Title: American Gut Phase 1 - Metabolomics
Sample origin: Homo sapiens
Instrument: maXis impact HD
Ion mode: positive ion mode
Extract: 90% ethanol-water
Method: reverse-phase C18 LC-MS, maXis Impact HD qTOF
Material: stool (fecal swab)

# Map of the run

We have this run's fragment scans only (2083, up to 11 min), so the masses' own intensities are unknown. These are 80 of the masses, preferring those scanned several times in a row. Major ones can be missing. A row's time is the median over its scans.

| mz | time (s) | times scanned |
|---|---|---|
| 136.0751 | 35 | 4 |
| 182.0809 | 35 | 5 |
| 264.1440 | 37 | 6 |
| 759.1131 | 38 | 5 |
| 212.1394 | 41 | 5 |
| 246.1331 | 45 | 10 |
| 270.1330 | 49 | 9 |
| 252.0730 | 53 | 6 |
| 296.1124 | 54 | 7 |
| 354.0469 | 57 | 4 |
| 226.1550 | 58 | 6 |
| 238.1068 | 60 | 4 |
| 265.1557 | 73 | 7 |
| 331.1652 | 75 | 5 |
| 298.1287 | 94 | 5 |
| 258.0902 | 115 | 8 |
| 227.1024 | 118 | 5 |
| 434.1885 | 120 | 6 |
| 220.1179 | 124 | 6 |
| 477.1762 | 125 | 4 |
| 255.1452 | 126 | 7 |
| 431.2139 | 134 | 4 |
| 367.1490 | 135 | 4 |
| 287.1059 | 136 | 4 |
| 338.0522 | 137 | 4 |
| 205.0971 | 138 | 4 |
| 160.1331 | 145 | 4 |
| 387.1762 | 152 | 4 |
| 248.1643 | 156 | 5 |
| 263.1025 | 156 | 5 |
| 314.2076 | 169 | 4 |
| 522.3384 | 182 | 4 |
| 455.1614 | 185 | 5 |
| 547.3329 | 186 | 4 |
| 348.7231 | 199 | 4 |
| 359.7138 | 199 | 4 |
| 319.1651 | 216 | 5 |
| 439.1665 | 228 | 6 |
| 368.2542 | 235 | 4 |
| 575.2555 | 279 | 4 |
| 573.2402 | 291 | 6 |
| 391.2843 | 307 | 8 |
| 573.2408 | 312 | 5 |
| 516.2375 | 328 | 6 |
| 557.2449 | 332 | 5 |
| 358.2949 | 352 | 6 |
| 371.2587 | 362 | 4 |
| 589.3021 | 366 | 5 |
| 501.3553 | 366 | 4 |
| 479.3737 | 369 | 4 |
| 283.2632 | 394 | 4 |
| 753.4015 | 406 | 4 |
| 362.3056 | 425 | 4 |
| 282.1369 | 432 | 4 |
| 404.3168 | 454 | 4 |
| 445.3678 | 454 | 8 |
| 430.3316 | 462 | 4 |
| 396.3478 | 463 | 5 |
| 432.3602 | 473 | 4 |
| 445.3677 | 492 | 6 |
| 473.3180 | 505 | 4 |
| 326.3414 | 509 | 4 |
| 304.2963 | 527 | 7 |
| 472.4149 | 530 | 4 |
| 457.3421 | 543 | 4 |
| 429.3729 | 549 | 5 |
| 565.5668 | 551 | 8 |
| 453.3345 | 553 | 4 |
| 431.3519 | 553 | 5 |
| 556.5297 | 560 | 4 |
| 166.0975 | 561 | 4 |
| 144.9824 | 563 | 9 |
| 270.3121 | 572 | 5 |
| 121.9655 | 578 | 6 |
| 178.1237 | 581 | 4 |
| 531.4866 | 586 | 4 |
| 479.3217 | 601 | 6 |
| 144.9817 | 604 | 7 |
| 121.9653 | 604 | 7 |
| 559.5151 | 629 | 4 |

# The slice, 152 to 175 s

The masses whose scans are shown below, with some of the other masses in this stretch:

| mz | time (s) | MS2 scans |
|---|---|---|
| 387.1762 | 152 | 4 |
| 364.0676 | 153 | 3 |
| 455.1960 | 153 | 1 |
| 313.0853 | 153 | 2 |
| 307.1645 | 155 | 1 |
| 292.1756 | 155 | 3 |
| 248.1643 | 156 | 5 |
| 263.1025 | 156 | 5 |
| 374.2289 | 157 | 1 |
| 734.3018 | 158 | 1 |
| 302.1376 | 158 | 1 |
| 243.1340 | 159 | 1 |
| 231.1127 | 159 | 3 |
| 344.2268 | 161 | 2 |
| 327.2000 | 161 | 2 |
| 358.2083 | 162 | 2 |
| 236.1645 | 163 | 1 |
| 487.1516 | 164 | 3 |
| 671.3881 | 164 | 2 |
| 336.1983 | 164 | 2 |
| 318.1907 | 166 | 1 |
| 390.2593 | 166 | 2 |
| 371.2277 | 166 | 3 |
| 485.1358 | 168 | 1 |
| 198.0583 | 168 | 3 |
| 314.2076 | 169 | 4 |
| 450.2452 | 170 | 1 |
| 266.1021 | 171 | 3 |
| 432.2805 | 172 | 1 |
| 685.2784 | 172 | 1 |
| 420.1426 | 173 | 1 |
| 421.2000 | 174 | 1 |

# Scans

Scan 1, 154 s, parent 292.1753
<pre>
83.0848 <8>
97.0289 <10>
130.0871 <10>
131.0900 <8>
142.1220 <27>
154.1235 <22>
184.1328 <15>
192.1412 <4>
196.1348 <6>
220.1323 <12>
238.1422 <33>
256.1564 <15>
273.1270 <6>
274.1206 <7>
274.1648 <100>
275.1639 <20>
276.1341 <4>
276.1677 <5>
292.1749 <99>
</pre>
Candidate ion formulas, none certain: C13H26NO6+, score 0.94. If right, neutral C13H25NO6, [M+H]+. Under C13H26NO6+: assigned ions: 274.1648 C13H24NO5+, 238.1422 C13H20NO3+, 220.1323 C13H18NO2+, 184.1328 C10H18NO2+, 142.1220 C8H16NO+, 97.0289 C5H5O2+, 83.0848 C6H11+. Neutral losses: H2O to 274.1648, 3 H2O to 238.1422.

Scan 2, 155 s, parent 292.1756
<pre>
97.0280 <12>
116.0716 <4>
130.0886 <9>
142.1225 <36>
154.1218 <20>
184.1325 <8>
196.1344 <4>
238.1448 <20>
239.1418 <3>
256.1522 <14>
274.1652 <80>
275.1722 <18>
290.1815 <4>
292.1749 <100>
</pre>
Likely formula C13H25NO6 ([M+H]+, ion C13H26NO6+). Estimated probability 0.94. Likely class: Organooxygen compounds.
Peaks:
- 97.0280 C5H5O2+
- 142.1225 C8H16NO+
- 154.1218 C9H16NO+
- 184.1325 C10H18NO2+
- 274.1652 C13H24NO5+ (H2O lost)
- 292.1749 precursor

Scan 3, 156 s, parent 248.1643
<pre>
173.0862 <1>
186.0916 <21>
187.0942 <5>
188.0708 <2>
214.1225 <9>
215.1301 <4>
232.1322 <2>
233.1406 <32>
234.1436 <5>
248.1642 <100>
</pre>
The ion is C15H22NO2+. Estimated probability 0.96.
Peaks:
- 186.0916 C12H12NO+
- 214.1225 C14H16NO+
- 215.1301 C14H17NO+•
- 232.1322 C14H18NO2+ (CH4 lost)
- 233.1406 C14H19NO2+•
- 248.1642 precursor

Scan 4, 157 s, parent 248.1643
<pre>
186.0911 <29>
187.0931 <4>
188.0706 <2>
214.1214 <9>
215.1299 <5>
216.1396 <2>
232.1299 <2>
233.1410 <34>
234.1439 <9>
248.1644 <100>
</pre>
The ion is C15H22NO2+. Estimated probability 0.96.
Peaks:
- 186.0911 C12H12NO+
- 214.1214 C14H16NO+
- 215.1299 C14H17NO+•
- 233.1410 C14H19NO2+•
- 248.1644 precursor

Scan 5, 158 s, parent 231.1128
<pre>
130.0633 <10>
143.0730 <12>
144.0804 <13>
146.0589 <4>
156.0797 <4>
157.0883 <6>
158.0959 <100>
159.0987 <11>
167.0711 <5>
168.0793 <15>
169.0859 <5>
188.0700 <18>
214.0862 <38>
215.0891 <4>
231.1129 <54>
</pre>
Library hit: Tetrahydroharman-3-carboxylic acid; C13H14N2O2; [M+H]+; CC1NC(C(=O)O)Cc2c1[nH]c1ccccc21. Belongs to Alkaloids and derivatives / Harmala alkaloids.
Peaks:
- 143.0730 C10H9N+•
- 144.0804 C10H10N+ (C3H5NO2 lost)
- 146.0589 C9H8NO+ (C4H7NO lost)
- 156.0797 C11H10N+ (C2H5NO2 lost)
- 158.0959 C11H12N+ (C2H3NO2 lost)
- 188.0700 C11H10NO2+ (C2H5N lost)
- 214.0862 C13H12NO2+ (NH3 lost)
- 231.1129 precursor

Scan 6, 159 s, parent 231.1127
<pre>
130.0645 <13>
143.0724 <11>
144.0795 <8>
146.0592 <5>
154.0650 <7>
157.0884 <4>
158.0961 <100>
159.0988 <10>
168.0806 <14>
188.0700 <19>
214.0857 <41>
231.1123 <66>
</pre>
C13H14N2O2, seen as [M+H]+. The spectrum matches Tetrahydroharman-3-carboxylic acid, CC1NC(C(=O)O)Cc2c1[nH]c1ccccc21 (MSI level 2).
Peaks:
- 130.0645 C9H8N+ indolylmethyl (quinolinium)
- 143.0724 C10H9N+•
- 144.0795 C10H10N+ (C3H5NO2 lost)
- 146.0592 C9H8NO+ (C4H7NO lost)
- 154.0650 C11H8N+ (C2H7NO2 lost)
- 158.0961 C11H12N+ (C2H3NO2 lost)
- 168.0806 C12H10N+ (CH5NO2 lost)
- 188.0700 C11H10NO2+ (C2H5N lost)
- 214.0857 C13H12NO2+ (NH3 lost)
- 231.1123 precursor

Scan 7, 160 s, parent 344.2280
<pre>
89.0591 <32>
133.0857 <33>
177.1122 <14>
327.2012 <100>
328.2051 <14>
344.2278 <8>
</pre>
Best structure, with high confidence: heptaethylene glycol, OCCOCCOCCOCCOCCOCCOCCO (C14H30O8, [M+NH4]+). Estimated probability 0.97.
Peaks:
- 89.0591 C4H9O2+ (piece *CCOCCO)
- 327.2012 C14H31O8+ (NH3 lost)
- 344.2278 precursor
Chance of each structure for C14H30O8 [M+NH4]+:
- heptaethylene glycol, OCCOCCOCCOCCOCCOCCOCCO 97%
- not listed 3%

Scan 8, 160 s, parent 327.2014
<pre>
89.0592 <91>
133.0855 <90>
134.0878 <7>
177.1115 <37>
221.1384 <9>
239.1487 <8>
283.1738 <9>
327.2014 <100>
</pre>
Comes out with scan 7, and the two masses fit one molecule, C14H30O8, as [M+NH4]+ there and [M+H]+ here. That would make the ion C14H31O8+.
Peaks:
- 89.0592 C4H9O2+
- 221.1384 C10H21O5+
- 239.1487 C10H23O6+ (C4H8O2 lost)
- 283.1738 C12H27O7+ (C2H4O lost)
- 327.2014 precursor

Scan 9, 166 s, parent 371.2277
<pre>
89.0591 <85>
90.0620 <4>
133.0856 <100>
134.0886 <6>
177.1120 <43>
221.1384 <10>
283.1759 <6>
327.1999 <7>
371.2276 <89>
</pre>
The ion is C16H35O9+. Estimated probability 0.99. Likely class: Organooxygen compounds.
Peaks:
- 89.0591 C4H9O2+
- 221.1384 C10H21O5+
- 327.1999 C14H31O8+ (C2H4O lost)
- 371.2276 precursor

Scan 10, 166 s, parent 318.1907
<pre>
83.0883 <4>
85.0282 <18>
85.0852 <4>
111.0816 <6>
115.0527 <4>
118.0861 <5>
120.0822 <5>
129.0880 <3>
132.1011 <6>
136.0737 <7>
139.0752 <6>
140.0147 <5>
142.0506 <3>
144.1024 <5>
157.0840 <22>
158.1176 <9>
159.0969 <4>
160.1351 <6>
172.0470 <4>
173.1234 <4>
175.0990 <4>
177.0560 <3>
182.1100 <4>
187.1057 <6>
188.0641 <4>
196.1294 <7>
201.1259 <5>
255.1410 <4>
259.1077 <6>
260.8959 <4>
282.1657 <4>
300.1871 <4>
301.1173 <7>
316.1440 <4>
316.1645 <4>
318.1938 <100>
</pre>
Lipid: CAR 8:1;O2 (C15H27NO6, [M+H]+).
Peaks:
- 85.0282 C4H5O2+
- 118.0861 C5H12NO2+
- 132.1011 C6H14NO2+
- 139.0752 C8H11O2+
- 144.1024 C7H14NO2+
- 158.1176 C8H16NO2+
- 201.1259 C14H17O+
- 318.1938 precursor

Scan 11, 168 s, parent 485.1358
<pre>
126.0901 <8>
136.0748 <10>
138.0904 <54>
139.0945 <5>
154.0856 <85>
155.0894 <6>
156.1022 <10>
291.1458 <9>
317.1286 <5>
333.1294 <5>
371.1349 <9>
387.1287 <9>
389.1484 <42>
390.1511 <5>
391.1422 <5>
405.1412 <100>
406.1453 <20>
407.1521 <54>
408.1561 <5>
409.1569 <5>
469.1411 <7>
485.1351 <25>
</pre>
Reads as metal adduct ion. Estimated probability 0.54.

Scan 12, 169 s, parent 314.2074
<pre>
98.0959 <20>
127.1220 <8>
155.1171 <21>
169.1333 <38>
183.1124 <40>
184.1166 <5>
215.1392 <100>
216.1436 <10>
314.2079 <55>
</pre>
Tentative composition C15H28N3O4+. Another ion of the same compound would help confirm this. Estimated probability 0.56.
Peaks:
- 98.0959 C6H12N+
- 127.1220 C7H15N2+
- 155.1171 C8H15N2O+
- 169.1333 C9H17N2O+
- 183.1124 C9H15N2O2+
- 215.1392 C10H19N2O3+ (C5H9NO lost)
- 314.2079 precursor

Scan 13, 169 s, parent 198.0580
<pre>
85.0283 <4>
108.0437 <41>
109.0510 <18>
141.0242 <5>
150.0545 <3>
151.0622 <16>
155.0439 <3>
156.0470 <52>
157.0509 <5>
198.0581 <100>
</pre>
The ion is C9H12NO2S+. Estimated probability 1.00.
Peaks:
- 85.0283 C4H5O2+
- 108.0437 C6H6NO+ (C3H6OS lost)
- 109.0510 C6H7NO+•
- 150.0545 C8H8NO2+ (CH4S lost)
- 151.0622 C8H9NO2+•
- 156.0470 C7H10NOS+ (C2H2O lost)
- 198.0581 precursor

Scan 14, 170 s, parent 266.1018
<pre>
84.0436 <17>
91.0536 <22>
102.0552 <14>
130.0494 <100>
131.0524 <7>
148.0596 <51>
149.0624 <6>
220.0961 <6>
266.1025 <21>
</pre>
N-Phenylacetylglutamic acid, C13H15NO5, [M+H]+, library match (level 2). SMILES N(C(=O)Cc1ccccc1)C(CCC(=O)O)C(=O)O. Compound class: Organic acids and derivatives > Carboxylic acids and derivatives.
Peaks:
- 84.0436 C4H6NO+
- 91.0536 C7H7+ benzyl/tropylium
- 102.0552 C4H8NO2+
- 130.0494 C5H8NO3+
- 148.0596 C5H10NO4+ (piece *NC(CCC(=O)O)C(=O)O)
- 220.0961 C12H14NO3+ (CH2O2 lost)
- 266.1025 precursor

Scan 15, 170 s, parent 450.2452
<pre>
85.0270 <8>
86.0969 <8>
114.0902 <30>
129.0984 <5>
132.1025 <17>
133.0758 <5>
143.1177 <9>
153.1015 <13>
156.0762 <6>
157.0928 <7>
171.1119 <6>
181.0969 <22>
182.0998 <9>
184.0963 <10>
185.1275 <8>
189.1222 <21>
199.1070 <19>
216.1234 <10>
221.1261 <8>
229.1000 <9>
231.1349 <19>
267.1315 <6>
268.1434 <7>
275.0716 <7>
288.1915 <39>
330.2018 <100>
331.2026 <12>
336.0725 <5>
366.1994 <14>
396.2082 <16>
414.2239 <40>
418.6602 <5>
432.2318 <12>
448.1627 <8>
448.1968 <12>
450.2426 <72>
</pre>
Neutral losses: 2 H2O to 414.2239, C6H10O5 to 288.1915. Fragments with one fitting formula: 156.0762 C6H10N3O2+, 143.1177 C7H15N2O+, 86.0969 C5H12N+.

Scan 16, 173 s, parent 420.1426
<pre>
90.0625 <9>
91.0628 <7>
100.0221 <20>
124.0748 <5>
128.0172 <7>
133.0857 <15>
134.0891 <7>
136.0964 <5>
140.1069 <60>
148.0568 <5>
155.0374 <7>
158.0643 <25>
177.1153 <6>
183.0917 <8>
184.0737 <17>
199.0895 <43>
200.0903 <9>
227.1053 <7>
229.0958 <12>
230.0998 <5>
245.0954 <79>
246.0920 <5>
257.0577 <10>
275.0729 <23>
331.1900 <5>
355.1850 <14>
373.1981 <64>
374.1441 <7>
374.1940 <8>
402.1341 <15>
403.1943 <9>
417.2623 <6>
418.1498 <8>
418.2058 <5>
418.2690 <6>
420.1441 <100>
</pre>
Fragments with one fitting formula: 140.1069 C8H14NO+, 136.0964 C5H14NO3+.

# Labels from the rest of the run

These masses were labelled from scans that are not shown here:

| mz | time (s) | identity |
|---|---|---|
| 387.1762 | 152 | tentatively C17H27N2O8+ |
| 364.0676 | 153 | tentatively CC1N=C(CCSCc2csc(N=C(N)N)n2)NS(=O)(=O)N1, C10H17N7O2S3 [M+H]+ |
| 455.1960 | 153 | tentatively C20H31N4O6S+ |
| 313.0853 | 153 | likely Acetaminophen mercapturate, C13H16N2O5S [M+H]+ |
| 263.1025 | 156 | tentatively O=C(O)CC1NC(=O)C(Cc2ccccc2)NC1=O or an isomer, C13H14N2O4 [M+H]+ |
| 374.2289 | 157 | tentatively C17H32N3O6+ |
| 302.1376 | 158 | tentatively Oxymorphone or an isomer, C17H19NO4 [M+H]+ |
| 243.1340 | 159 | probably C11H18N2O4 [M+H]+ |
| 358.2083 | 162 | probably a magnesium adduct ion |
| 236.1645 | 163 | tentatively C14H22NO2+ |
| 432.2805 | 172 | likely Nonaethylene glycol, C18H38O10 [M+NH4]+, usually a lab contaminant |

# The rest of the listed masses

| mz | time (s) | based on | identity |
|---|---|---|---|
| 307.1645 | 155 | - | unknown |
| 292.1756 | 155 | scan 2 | probably C13H25NO6 [M+H]+ |
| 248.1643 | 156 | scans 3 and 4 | C15H22NO2+ |
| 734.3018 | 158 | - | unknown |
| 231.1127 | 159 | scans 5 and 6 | putatively Tetrahydroharman-3-carboxylic acid, C13H14N2O2 [M+H]+ |
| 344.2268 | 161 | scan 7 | heptaethylene glycol, C14H30O8 [M+NH4]+, usually a lab contaminant |
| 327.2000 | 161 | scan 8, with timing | probably [M+H]+ of the molecule that gives 344.2268 (heptaethylene glycol), usually a lab contaminant |
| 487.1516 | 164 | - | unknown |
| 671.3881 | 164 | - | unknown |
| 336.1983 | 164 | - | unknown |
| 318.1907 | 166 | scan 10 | CAR 8:1;O2, C15H27NO6 [M+H]+ |
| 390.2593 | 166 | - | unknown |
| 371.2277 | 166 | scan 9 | C16H35O9+ |
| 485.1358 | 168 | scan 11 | probably a metal adduct ion |
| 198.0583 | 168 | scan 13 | C9H12NO2S+ |
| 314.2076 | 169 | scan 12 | tentatively C15H28N3O4+ |
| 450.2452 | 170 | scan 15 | unknown |
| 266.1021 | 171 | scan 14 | putatively N-Phenylacetylglutamic acid, C13H15NO5 [M+H]+ |
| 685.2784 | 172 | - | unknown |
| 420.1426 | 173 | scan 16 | unknown |
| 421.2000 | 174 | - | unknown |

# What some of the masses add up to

- At 161 s, 2 masses probably come from one molecule, heptaethylene glycol (C14H30O8), usually a lab contaminant: 344.2268 [M+NH4]+ and 327.2000 [M+H]+.